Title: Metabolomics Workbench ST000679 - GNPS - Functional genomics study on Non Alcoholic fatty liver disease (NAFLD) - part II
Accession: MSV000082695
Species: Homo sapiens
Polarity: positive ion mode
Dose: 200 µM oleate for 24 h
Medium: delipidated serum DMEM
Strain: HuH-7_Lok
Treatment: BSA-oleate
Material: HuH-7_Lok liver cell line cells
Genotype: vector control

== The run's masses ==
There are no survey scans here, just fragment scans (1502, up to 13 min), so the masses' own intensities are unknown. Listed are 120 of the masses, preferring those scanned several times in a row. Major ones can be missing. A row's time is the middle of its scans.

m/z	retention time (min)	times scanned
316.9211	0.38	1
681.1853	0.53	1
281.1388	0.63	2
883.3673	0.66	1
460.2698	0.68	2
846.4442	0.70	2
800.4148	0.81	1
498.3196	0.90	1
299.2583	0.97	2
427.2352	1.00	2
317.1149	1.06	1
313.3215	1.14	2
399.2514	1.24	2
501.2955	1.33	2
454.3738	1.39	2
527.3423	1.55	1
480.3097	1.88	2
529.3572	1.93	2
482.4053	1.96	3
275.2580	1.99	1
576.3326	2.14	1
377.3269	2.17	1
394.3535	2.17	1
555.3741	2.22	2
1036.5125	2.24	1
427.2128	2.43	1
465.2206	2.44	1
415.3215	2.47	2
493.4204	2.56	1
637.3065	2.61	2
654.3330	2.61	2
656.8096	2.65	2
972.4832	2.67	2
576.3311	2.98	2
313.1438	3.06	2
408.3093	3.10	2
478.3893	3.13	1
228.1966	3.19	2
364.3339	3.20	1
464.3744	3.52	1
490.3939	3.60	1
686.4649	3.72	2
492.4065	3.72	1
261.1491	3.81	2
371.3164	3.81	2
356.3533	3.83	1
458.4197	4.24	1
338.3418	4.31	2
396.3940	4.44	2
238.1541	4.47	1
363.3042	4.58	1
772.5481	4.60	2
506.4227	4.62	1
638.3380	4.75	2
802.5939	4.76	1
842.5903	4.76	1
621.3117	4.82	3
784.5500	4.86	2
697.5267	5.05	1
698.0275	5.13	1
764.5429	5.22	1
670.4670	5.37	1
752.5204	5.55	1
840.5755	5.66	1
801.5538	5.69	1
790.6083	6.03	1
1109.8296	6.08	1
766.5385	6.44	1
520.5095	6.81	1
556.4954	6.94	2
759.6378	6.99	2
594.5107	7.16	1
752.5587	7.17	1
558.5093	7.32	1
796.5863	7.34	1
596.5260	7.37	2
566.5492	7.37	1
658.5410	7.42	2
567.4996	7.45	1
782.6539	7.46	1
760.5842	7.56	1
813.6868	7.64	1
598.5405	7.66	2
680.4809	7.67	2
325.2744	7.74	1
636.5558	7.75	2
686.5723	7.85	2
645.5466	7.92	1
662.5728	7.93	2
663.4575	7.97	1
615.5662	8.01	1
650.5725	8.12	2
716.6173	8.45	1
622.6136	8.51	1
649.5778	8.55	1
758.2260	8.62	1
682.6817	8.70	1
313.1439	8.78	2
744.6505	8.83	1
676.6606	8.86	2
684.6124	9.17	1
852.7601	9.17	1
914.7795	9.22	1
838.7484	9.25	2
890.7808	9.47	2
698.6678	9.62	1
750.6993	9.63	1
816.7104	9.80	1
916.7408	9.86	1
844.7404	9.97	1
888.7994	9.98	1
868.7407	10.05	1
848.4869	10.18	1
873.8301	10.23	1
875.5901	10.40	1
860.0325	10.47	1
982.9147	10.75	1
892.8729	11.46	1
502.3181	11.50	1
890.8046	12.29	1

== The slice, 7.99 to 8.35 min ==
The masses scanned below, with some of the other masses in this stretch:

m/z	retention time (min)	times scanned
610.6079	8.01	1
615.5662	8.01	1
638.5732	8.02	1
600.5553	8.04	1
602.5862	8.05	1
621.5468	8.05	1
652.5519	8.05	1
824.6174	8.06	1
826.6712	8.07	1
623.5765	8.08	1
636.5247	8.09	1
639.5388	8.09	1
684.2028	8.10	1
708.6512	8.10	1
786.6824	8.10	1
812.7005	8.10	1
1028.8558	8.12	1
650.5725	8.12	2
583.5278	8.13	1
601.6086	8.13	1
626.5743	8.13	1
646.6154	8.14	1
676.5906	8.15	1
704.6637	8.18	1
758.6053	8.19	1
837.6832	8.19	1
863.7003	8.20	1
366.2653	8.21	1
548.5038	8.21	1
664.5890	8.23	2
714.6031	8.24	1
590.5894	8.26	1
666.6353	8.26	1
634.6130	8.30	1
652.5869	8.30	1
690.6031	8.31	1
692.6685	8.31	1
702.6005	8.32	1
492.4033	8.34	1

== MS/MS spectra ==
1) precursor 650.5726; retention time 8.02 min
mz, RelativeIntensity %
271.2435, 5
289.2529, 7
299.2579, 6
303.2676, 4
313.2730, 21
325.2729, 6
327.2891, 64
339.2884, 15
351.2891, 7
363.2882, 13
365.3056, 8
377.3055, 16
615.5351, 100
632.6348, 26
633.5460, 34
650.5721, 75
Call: Lipid: DG 37:3 (C40H72O5, [M+NH4]+).
Peaks: 271.2435: C20H31+; 289.2529: C20H33O+; 299.2579: C18H35O3+; 303.2676: C21H35O+; 313.2730: C19H37O3+; 325.2729: C20H37O3+; 327.2891: C20H39O3+; 339.2884: C21H39O3+; 351.2891: C22H39O3+; 363.2882: C23H39O3+; 365.3056: C23H41O3+; 377.3055: C24H41O3+; 615.5351: C40H71O4+ loss of H2O + NH3; 633.5460: C40H73O5+ loss of NH3; 650.5721: C40H76NO5+ (precursor)

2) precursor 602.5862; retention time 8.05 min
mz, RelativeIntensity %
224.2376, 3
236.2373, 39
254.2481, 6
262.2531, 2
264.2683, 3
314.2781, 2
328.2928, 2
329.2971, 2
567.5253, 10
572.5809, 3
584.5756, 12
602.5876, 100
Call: The ion is C40H76NO2+. Likely class: Sphingolipids.
Peaks: 224.2376: C15H30N+; 236.2373: C16H30N+; 254.2481: C16H32NO+; 262.2531: C18H32N+; 264.2683: C18H34N+; 584.5756: C40H74NO+ loss of H2O; 602.5876: C40H76NO2+ (precursor)

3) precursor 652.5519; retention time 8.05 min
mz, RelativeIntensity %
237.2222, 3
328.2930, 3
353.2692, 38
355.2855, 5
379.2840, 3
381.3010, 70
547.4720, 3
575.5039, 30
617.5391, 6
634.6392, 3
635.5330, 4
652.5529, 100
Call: C39H74NO6+; most likely C39H70O6 as [M+NH4]+. No structure assigned. Likely class: Glycerolipids.
Peaks: 237.2222: C16H29O+; 353.2692: C21H37O4+; 355.2855: C21H39O4+; 379.2840: C23H39O4+; 381.3010: C23H41O4+; 547.4720: C35H63O4+; 575.5039: C37H67O4+ loss of C2H7NO2; 652.5529: C39H74NO6+ (precursor)

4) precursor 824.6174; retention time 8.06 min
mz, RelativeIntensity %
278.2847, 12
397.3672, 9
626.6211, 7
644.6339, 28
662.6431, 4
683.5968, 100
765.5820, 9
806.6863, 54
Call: phosphatidylethanolamine; PE 42:4; C47H86NO8P; [M+H]+.
Peaks: 278.2847: C19H36N+; 397.3672: C25H49O3+; 626.6211: C43H80NO+; 644.6339: C43H82NO2+; 662.6431: C43H84NO3+; 683.5968: C45H79O4+; 765.5820: C45H82O7P+ loss of C2H5NO

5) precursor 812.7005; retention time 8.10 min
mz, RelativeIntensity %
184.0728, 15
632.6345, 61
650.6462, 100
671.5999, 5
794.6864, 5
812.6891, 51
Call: C48H94NO8+; most likely C48H93NO8 as [M+H]+. No structure assigned. Likely class: Sphingolipids.
Peaks: 632.6345: C42H82NO2+; 650.6462: C42H84NO3+; 794.6864: C48H92NO7+ loss of H2O; 812.6891: C48H94NO8+ (precursor)

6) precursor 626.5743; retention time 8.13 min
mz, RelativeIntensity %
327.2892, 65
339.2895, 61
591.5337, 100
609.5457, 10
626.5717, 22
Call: DG 17:0_18:1, C38H72O5, [M+NH4]+; diacylglycerol by its class-specific fragments.
Peaks: 327.2892: C20H39O3+; 339.2895: C21H39O3+; 591.5337: C38H71O4+ loss of H2O + NH3; 609.5457: C38H73O5+ loss of NH3; 626.5717: C38H76NO5+ (precursor)

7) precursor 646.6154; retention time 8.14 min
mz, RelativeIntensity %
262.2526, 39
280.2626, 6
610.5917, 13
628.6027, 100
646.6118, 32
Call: C42H80NO3+; most likely C42H79NO3 as [M+H]+. No structure assigned. Likely class: Sphingolipids.
Peaks: 262.2526: C18H32N+; 280.2626: C18H34NO+; 610.5917: C42H76NO+ loss of 2 H2O; 628.6027: C42H78NO2+ loss of H2O; 646.6118: C42H80NO3+ (precursor)

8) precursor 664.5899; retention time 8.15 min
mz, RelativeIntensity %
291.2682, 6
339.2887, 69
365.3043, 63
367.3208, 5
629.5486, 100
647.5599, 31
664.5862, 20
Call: DG 18:1_20:2, C41H74O5, [M+NH4]+; diacylglycerol by its class-specific fragments.
Peaks: 291.2682: C20H35O+; 339.2887: C21H39O3+; 365.3043: C23H41O3+; 367.3208: C23H43O3+; 629.5486: C41H73O4+ loss of H2O + NH3; 647.5599: C41H75O5+ loss of NH3; 664.5862: C41H78NO5+ (precursor)

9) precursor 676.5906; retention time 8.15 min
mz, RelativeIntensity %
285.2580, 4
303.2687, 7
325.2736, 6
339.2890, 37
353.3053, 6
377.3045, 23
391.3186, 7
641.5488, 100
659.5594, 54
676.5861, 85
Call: diacylglycerol; DG 18:1_21:3; C42H74O5; [M+NH4]+.
Peaks: 285.2580: C21H33+; 303.2687: C21H35O+; 325.2736: C20H37O3+; 339.2890: C21H39O3+; 353.3053: C22H41O3+; 377.3045: C24H41O3+; 391.3186: C25H43O3+; 641.5488: C42H73O4+ loss of H2O + NH3; 659.5594: C42H75O5+ loss of NH3; 676.5861: C42H78NO5+ (precursor)

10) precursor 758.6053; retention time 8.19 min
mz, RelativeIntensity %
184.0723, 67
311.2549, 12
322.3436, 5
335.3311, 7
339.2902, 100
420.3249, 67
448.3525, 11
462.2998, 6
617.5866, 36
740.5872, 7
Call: The ion is C43H85NO7P+. Likely class: Glycerophospholipids.
Peaks: 184.0723: C5H15NO4P+; 335.3311: C23H43O+; 339.2902: C21H39O3+; 420.3249: C22H47NO4P+; 448.3525: C24H51NO4P+; 462.2998: C23H45NO6P+; 617.5866: C41H77O3+

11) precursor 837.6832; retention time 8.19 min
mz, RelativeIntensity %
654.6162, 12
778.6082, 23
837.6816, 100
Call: [M+Na]+ of SM 42:1;O2, C47H95N2O6P.
Peaks: 778.6082: C44H86NNaO6P+ loss of C3H9N; 837.6816: C47H95N2NaO6P+ (precursor)

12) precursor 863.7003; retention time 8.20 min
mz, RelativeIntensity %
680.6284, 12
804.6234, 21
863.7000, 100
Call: Tentatively the lipid SM 44:2;O2 (C49H97N2O6P, [M+Na]+).
Peaks: 804.6234: C46H88NNaO6P+ loss of C3H9N; 863.7000: C49H97N2NaO6P+ (precursor)

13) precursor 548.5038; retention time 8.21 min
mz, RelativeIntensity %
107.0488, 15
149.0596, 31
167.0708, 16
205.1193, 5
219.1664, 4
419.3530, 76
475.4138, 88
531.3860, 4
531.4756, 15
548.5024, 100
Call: The ion is C35H66NO3+. Likely class: Fatty Acyls.
Peaks: 107.0488: C7H7O+; 149.0596: C9H9O2+; 167.0708: C9H11O3+; 419.3530: C27H47O3+; 475.4138: C31H55O3+ loss of C4H11N; 531.4756: C35H63O3+ loss of NH3; 548.5024: C35H66NO3+ (precursor)

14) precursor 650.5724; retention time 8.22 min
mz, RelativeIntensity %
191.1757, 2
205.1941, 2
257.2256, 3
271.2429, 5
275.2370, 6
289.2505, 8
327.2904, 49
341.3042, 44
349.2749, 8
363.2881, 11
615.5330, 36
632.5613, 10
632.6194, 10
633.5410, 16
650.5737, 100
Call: The ion is C40H76NO5+. Likely class: Glycerolipids.
Peaks: 205.1941: C15H25+; 257.2256: C19H29+; 271.2429: C20H31+; 275.2370: C19H31O+; 289.2505: C20H33O+; 327.2904: C20H39O3+; 341.3042: C21H41O3+; 349.2749: C22H37O3+; 363.2881: C23H39O3+; 615.5330: C40H71O4+ loss of H2O + NH3; 632.5613: C40H74NO4+ loss of H2O; 633.5410: C40H73O5+ loss of NH3; 650.5737: C40H76NO5+ (precursor)

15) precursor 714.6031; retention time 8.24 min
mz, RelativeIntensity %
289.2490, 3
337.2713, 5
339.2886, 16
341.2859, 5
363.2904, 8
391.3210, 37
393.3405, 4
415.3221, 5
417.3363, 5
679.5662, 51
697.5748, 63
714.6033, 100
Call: diacylglycerol; DG 42:6; C45H76O5; [M+NH4]+.
Peaks: 337.2713: C21H37O3+; 339.2886: C21H39O3+; 341.2859: C24H37O+; 363.2904: C23H39O3+; 391.3210: C25H43O3+; 415.3221: C27H43O3+; 417.3363: C27H45O3+; 679.5662: C45H75O4+ loss of H2O + NH3; 697.5748: C45H77O5+ loss of NH3; 714.6033: C45H80NO5+ (precursor)

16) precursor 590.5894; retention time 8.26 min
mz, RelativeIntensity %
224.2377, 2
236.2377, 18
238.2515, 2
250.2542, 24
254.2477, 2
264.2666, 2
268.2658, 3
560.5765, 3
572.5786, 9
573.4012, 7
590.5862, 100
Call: The ion is C39H76NO2+. Likely class: Sphingolipids.
Peaks: 224.2377: C15H30N+; 236.2377: C16H30N+; 238.2515: C16H32N+; 250.2542: C17H32N+; 254.2477: C16H32NO+; 264.2666: C18H34N+; 560.5765: C38H74NO+ loss of CH2O; 572.5786: C39H74NO+ loss of H2O; 590.5862: C39H76NO2+ (precursor)

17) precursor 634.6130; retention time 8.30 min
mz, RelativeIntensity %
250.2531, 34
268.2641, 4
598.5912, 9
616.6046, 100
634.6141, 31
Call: C41H80NO3+; most likely C41H79NO3 as [M+H]+. No structure assigned. Likely class: Sphingolipids.
Peaks: 250.2531: C17H32N+; 268.2641: C17H34NO+; 598.5912: C41H76NO+ loss of 2 H2O; 616.6046: C41H78NO2+ loss of H2O; 634.6141: C41H80NO3+ (precursor)

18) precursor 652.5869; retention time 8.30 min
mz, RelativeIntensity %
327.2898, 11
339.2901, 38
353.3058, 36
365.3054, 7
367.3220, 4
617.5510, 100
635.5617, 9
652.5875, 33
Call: [M+NH4]+ of DG 18:1_19:1, C40H74O5 (rule-based lipid annotation).
Peaks: 327.2898: C20H39O3+; 339.2901: C21H39O3+; 353.3058: C22H41O3+; 365.3054: C23H41O3+; 367.3220: C23H43O3+; 617.5510: C40H73O4+ loss of H2O + NH3; 635.5617: C40H75O5+ loss of NH3; 652.5875: C40H78NO5+ (precursor)

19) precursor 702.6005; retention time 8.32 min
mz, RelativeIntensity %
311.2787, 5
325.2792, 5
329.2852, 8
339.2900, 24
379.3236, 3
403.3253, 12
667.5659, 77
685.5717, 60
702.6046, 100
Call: Tentative composition C44H80NO5+.
Peaks: 329.2852: C23H37O+; 339.2900: C21H39O3+; 667.5659: C44H75O4+ loss of H2O + NH3; 685.5717: C44H77O5+ loss of NH3; 702.6046: C44H80NO5+ (precursor)

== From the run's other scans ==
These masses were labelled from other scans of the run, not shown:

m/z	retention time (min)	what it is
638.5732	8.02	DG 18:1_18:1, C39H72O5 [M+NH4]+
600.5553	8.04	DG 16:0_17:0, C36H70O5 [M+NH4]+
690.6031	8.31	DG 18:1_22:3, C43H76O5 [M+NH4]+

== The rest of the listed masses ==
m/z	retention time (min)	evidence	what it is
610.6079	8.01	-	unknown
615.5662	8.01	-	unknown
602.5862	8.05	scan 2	C40H76NO2+
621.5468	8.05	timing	probably [M+H]+ of the molecule that gives 638.5732 (DG 18:1_18:1)
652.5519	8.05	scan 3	probably C39H70O6 [M+NH4]+
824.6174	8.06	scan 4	PE 42:4, C47H86NO8P [M+H]+
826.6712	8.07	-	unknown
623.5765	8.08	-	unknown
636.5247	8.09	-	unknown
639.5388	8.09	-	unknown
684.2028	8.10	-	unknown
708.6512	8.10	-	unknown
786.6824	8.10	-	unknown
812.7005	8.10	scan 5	probably C48H93NO8 [M+H]+
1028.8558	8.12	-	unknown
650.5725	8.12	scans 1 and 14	DG 37:3, C40H72O5 [M+NH4]+
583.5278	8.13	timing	probably [M+H]+ of the molecule that gives 600.5553 (DG 16:0_17:0)
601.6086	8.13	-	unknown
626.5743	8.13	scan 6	DG 17:0_18:1, C38H72O5 [M+NH4]+
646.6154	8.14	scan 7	probably C42H79NO3 [M+H]+
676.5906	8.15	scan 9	DG 18:1_21:3, C42H74O5 [M+NH4]+
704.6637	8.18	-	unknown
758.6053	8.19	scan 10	C43H85NO7P+
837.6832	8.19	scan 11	SM 42:1;O2, C47H95N2O6P [M+Na]+
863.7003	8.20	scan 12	tentatively SM 44:2;O2, C49H97N2O6P [M+Na]+
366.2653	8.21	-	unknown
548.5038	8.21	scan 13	C35H66NO3+
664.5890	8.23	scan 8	DG 18:1_20:2, C41H74O5 [M+NH4]+
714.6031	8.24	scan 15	DG 42:6, C45H76O5 [M+NH4]+
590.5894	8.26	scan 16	C39H76NO2+
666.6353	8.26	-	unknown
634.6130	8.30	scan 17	probably C41H79NO3 [M+H]+
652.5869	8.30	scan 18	DG 18:1_19:1, C40H74O5 [M+NH4]+
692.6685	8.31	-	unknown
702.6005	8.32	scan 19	tentatively C44H80NO5+
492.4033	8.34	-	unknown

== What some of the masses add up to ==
- At 8.02 min, 2 masses probably come from one molecule, DG 18:1_18:1 (C39H72O5): 638.5732 [M+NH4]+ and 621.5468 [M+H]+.
- At 8.04 min, 2 masses probably come from one molecule, DG 16:0_17:0 (C36H70O5): 600.5553 [M+NH4]+ and 583.5278 [M+H]+.